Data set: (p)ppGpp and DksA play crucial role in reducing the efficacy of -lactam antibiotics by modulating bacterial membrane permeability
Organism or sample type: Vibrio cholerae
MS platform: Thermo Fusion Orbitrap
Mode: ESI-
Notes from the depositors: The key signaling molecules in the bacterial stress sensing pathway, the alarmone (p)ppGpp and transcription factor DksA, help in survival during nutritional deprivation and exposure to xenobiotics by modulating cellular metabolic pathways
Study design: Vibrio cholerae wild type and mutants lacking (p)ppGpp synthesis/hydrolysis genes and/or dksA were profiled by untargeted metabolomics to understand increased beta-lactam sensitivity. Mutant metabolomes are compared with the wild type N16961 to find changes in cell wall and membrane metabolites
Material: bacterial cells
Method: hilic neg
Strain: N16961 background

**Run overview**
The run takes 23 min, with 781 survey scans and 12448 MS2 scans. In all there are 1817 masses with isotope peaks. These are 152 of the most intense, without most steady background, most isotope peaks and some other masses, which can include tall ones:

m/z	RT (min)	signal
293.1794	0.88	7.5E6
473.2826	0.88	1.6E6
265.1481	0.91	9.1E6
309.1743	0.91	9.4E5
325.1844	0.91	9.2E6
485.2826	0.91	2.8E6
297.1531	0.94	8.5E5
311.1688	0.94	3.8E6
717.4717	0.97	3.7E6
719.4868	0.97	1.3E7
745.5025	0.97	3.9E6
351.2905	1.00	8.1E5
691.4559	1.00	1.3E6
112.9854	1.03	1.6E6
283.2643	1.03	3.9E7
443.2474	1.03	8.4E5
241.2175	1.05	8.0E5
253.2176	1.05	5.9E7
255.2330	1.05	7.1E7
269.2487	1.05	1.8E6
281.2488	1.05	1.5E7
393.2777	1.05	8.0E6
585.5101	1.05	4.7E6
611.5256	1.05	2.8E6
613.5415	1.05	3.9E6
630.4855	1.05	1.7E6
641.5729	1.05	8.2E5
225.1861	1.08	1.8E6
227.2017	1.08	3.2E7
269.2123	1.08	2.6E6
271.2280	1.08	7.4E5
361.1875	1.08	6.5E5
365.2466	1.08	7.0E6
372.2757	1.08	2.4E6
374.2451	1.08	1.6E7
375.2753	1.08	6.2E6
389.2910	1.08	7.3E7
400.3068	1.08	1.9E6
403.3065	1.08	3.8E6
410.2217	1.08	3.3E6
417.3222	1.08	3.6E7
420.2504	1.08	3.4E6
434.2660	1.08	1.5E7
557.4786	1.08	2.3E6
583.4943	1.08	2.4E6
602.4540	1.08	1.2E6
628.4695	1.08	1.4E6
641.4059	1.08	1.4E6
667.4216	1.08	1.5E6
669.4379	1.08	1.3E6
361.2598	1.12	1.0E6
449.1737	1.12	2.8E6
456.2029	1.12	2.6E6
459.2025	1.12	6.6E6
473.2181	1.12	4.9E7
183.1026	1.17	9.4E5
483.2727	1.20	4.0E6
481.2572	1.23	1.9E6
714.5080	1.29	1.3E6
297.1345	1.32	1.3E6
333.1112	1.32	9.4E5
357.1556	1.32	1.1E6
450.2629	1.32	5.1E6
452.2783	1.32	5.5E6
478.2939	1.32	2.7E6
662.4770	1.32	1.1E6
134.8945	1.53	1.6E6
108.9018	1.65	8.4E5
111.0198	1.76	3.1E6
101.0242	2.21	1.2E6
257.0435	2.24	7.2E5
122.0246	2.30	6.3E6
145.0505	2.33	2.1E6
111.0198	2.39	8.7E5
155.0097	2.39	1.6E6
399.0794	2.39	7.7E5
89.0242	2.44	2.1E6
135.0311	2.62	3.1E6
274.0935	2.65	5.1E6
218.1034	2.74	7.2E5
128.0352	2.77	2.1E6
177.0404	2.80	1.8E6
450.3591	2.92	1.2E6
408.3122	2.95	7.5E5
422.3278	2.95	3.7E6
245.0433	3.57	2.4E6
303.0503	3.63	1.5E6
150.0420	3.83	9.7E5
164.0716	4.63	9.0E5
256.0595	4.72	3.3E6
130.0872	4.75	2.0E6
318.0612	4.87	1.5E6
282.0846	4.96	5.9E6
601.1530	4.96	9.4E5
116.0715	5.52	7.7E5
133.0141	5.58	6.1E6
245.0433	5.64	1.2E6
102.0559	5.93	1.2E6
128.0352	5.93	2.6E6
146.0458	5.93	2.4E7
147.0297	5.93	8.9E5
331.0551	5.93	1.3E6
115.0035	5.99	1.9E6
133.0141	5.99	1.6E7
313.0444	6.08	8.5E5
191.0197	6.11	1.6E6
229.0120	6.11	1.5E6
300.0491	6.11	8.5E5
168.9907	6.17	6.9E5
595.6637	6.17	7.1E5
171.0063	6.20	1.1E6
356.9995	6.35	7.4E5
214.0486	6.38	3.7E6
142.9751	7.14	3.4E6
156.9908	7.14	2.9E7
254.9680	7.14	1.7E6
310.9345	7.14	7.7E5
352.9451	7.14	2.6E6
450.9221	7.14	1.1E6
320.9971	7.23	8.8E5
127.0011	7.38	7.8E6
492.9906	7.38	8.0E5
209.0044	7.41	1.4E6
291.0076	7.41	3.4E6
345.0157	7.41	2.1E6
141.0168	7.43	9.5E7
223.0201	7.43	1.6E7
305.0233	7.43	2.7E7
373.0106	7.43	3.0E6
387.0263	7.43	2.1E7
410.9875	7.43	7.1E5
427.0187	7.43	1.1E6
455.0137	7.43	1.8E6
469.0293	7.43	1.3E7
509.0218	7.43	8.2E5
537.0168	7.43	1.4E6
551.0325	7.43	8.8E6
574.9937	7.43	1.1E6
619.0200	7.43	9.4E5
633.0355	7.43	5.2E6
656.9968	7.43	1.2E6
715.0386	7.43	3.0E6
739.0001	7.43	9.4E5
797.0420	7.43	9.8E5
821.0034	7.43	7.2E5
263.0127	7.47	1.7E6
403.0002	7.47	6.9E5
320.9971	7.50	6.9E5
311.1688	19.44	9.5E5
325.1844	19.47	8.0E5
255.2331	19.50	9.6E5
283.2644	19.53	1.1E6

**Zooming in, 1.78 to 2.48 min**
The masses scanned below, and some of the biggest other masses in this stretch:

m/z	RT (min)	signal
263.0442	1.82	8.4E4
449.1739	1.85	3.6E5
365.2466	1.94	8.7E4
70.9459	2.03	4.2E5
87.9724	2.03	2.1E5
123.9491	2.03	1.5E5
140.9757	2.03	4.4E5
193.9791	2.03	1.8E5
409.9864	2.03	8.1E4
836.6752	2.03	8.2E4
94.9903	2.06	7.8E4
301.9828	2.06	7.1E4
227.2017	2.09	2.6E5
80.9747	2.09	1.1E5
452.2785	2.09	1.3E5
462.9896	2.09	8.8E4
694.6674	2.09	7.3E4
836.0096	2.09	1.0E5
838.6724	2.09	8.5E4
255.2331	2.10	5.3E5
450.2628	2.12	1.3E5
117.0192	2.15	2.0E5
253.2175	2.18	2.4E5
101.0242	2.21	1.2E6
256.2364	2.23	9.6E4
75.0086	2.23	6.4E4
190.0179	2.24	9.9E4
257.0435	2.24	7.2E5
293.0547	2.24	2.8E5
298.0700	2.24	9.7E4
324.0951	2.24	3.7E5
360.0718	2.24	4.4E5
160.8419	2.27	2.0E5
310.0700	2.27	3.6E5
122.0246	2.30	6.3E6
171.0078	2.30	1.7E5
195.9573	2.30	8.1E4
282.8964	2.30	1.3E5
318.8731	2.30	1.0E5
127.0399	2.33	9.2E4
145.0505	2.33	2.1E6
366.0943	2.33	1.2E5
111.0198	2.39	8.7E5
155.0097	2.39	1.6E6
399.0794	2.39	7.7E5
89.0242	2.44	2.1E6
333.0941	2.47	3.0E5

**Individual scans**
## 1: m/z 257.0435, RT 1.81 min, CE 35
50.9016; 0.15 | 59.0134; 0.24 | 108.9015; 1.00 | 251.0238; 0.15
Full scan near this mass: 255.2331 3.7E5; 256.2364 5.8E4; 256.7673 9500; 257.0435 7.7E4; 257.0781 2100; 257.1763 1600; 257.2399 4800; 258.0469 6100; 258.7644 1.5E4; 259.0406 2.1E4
Likely inorganic or metal-containing ion. A better scan would help confirm this.

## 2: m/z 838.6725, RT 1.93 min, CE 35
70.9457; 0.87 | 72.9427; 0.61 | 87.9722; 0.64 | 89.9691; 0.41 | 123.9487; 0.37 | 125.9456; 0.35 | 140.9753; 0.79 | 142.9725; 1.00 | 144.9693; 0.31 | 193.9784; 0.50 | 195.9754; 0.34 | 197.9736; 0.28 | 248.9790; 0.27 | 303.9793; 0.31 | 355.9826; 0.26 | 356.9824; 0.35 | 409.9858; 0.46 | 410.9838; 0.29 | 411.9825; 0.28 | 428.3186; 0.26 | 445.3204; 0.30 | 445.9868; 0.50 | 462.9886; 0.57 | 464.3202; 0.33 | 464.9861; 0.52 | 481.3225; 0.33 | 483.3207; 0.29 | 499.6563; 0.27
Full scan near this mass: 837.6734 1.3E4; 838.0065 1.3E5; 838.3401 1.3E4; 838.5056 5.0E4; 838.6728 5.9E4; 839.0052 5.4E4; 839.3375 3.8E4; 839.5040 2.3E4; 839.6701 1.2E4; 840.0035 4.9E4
Likely multiply charged ion. Another ion of the same compound would help confirm this. The spectrum may be mixed.

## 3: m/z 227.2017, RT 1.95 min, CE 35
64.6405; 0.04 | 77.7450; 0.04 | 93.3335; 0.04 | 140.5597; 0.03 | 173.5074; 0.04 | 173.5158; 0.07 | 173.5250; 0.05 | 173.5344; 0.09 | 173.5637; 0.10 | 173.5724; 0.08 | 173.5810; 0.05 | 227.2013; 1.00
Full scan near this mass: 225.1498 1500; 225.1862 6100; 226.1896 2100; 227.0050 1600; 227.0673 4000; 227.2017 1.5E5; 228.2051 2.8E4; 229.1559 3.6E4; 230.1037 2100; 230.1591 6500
Best ion formula, uncertain: C14H27O2-. A better scan would help confirm this.

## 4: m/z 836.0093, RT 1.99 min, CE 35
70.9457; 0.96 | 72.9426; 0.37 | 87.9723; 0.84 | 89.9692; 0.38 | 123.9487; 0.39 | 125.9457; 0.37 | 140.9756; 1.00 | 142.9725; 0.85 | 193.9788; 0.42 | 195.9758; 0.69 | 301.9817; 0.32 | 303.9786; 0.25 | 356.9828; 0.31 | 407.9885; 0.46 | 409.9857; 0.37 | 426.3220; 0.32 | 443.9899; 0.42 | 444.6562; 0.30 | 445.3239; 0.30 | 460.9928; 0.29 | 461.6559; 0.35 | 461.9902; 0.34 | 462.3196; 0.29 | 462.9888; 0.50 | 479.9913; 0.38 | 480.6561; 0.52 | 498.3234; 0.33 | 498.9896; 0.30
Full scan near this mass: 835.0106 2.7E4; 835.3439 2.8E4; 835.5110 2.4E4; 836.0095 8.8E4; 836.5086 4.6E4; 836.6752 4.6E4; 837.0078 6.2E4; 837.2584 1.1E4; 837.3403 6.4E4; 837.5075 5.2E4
Likely multiply charged ion. Another ion of the same compound would help confirm this. The spectrum may be mixed.

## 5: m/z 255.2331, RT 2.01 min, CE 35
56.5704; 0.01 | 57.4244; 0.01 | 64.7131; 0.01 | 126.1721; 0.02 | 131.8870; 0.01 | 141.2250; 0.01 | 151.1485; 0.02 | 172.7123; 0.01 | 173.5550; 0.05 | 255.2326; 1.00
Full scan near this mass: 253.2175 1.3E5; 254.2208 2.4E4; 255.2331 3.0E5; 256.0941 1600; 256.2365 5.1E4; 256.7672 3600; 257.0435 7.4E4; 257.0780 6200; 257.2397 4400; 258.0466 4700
Best ion formula, uncertain: C16H31O2-. A better scan would help confirm this.

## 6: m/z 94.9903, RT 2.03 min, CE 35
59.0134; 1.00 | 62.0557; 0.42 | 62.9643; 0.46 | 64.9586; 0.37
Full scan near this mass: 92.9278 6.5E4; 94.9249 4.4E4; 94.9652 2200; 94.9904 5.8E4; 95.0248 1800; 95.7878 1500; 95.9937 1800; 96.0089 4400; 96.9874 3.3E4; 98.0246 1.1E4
Composition C2H4ClO2-; not identified further. A better scan would help confirm this.
Possible structures for C2H5ClO2 [M-H]- (probability):
1-chloroethane-1,1-diol, CC(O)(O)Cl (28%)
2-chloroethane-1,1-diol, OC(O)CCl (10%)
1-chloroethane-1,2-diol, OCC(O)Cl (7%)
none of these (55%)
Peaks:
59.0134: C2H3O2- loss of HCl
62.9643: CClO- loss of CH4O

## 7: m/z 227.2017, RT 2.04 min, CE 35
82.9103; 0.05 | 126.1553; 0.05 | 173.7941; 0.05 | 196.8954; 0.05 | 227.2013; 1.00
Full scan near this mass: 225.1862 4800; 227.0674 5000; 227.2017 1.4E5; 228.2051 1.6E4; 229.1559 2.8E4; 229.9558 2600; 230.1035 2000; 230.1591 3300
Best ion formula, uncertain: C14H27O2-.

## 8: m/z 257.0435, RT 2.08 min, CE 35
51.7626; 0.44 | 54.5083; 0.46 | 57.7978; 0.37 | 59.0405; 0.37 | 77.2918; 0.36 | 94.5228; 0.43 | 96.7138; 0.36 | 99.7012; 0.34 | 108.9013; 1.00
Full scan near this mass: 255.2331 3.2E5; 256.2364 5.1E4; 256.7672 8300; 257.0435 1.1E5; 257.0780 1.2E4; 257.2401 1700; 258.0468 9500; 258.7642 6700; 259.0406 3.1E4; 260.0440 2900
Likely inorganic or metal-containing ion. A better scan would help confirm this.

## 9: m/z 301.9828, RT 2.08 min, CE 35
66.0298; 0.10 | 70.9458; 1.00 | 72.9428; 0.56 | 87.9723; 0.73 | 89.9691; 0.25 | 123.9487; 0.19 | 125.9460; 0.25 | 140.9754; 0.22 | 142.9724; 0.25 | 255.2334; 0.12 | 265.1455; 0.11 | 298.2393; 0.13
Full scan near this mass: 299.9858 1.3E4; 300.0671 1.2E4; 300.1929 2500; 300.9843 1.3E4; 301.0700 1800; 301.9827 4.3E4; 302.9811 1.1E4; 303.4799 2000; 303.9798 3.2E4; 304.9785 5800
Likely inorganic or metal-containing ion.

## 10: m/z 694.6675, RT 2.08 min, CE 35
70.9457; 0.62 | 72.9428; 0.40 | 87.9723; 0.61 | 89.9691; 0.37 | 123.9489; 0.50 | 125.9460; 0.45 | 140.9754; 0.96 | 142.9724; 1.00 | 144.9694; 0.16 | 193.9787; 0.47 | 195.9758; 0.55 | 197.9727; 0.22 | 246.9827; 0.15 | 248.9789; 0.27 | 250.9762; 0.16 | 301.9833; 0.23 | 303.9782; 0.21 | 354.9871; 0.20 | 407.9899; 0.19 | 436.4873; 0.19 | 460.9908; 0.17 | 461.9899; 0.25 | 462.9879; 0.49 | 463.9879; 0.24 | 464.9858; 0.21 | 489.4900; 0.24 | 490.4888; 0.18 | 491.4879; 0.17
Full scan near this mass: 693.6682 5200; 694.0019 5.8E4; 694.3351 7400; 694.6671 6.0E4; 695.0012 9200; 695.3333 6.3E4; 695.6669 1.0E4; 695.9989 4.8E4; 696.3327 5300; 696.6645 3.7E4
Likely inorganic or metal-containing ion. The spectrum may be mixed.

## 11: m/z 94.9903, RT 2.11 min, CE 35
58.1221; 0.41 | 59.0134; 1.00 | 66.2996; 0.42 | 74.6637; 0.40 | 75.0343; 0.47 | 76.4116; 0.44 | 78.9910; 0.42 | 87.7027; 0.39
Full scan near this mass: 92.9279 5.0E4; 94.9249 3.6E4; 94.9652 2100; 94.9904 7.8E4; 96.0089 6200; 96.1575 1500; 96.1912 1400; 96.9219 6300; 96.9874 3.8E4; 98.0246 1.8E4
Composition C2H4ClO2-; not identified further. A better scan would help confirm this. Much of the strong signal is not assigned to this ion.

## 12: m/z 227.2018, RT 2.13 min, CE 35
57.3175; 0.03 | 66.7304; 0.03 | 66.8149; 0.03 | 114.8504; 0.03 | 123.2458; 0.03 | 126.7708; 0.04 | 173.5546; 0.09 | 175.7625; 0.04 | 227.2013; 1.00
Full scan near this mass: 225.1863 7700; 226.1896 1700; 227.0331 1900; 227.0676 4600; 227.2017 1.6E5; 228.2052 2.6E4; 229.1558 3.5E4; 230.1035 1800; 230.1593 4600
Composition C14H27O2-; not identified further. A better scan would help confirm this.

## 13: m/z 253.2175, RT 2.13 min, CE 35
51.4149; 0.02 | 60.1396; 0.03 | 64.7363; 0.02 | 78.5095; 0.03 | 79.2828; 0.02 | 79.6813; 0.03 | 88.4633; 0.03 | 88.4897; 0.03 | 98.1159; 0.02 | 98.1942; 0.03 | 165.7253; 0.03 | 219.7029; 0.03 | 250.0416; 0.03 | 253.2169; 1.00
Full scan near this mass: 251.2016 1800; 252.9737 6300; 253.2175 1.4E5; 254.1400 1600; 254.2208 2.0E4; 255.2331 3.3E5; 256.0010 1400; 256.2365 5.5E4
Best ion formula, uncertain: C16H29O2-. A better scan would help confirm this.

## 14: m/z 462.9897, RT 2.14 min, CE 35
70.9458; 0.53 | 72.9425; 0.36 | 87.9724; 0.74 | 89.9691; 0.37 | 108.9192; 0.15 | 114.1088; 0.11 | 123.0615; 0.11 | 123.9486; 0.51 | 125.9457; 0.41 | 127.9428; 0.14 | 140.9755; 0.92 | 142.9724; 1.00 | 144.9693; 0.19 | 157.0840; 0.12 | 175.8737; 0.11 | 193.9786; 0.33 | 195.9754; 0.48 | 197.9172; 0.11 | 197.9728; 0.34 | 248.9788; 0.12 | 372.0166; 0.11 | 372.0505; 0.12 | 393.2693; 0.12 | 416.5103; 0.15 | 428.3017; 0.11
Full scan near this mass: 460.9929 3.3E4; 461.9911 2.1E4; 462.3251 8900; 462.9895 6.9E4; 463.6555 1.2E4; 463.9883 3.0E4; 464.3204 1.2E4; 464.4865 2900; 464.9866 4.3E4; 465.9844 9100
Likely inorganic or metal-containing ion.

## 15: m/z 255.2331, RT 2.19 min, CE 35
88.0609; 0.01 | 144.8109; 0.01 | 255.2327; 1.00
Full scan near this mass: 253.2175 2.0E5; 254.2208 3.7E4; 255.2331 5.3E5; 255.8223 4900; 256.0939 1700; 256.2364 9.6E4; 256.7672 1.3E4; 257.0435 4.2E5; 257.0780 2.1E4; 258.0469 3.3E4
Best ion formula, uncertain: C16H31O2-. A better scan would help confirm this.

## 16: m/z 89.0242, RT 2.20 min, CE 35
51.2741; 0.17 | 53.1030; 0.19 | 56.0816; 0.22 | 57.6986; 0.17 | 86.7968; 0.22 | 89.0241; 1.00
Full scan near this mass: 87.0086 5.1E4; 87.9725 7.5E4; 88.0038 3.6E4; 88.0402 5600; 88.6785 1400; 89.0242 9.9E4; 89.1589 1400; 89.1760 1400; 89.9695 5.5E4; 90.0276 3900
Best ion formula, uncertain: C3H5O3-. A better scan would help confirm this.

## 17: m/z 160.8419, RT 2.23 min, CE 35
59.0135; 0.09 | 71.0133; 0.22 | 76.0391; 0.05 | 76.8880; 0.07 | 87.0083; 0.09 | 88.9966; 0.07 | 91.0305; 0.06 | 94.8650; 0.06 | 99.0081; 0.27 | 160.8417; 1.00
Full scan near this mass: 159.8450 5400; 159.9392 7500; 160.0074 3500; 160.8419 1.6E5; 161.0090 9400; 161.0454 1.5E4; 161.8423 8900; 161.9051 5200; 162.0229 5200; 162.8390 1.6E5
No confident match or formula.

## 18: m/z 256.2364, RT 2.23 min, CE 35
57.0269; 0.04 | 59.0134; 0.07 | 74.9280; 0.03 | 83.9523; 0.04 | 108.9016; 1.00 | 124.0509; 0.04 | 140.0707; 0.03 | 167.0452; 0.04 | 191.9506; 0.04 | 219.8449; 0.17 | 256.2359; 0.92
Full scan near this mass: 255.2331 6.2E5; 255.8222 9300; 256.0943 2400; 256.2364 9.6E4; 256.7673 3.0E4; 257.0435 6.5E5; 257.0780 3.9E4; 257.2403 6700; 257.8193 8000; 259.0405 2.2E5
Composition C16H31O2-; not identified further. What was isolated is the M+1 isotope of that ion.

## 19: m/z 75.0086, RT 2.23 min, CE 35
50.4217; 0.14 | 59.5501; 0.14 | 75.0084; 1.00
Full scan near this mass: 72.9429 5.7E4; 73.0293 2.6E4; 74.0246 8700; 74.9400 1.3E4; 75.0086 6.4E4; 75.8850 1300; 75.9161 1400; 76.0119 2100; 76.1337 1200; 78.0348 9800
Composition C2H3O3-; not identified further. May be an in-source fragment.

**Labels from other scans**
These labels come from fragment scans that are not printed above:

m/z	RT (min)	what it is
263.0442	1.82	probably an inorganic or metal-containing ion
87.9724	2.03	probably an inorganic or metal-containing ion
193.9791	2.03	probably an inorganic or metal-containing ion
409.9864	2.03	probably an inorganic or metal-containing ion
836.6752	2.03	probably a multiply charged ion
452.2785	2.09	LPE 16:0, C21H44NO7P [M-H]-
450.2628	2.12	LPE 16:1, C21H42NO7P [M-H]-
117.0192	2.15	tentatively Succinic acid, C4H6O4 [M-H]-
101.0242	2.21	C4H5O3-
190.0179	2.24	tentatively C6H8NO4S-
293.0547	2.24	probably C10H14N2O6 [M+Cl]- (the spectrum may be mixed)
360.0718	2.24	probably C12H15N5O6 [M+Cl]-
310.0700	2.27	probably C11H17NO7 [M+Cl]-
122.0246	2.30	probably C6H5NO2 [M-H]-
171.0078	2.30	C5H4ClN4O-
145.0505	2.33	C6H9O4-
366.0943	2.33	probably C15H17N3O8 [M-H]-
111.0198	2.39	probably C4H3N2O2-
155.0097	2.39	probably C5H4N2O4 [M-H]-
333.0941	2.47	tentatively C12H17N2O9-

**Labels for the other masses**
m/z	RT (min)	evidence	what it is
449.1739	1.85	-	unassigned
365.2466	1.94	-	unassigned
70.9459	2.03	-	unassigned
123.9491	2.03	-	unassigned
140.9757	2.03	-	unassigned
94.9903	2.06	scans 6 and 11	probably C2H4ClO2-
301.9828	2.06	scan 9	probably an inorganic or metal-containing ion
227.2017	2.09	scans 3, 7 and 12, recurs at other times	tentatively C14H27O2- (perhaps background, or a peak's tail)
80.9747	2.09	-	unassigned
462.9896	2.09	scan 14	probably an inorganic or metal-containing ion
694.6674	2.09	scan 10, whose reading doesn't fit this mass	unassigned
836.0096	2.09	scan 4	probably a multiply charged ion
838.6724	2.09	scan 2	probably a multiply charged ion
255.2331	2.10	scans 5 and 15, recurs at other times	tentatively C16H31O2- (perhaps background, or a peak's tail)
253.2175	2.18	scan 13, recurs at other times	tentatively C16H29O2- (perhaps background, or a peak's tail)
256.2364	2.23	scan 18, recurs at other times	perhaps an isotope peak of C16H31O2- (perhaps background, or a peak's tail)
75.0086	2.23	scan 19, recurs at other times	probably C2H3O3- (perhaps background, or a peak's tail)
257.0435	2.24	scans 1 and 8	probably an inorganic or metal-containing ion
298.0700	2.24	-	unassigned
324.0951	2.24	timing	probably [M-H]- of the molecule that gives 360.0718 (C12H15N5O6)
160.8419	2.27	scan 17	unassigned
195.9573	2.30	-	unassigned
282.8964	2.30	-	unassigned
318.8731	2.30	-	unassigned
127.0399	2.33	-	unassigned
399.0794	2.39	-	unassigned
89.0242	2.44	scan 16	tentatively C3H5O3-

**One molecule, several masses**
- At 2.24 min, 2 masses probably come from one molecule, C12H15N5O6: 360.0718 [M+Cl]- and 324.0951 [M-H]-.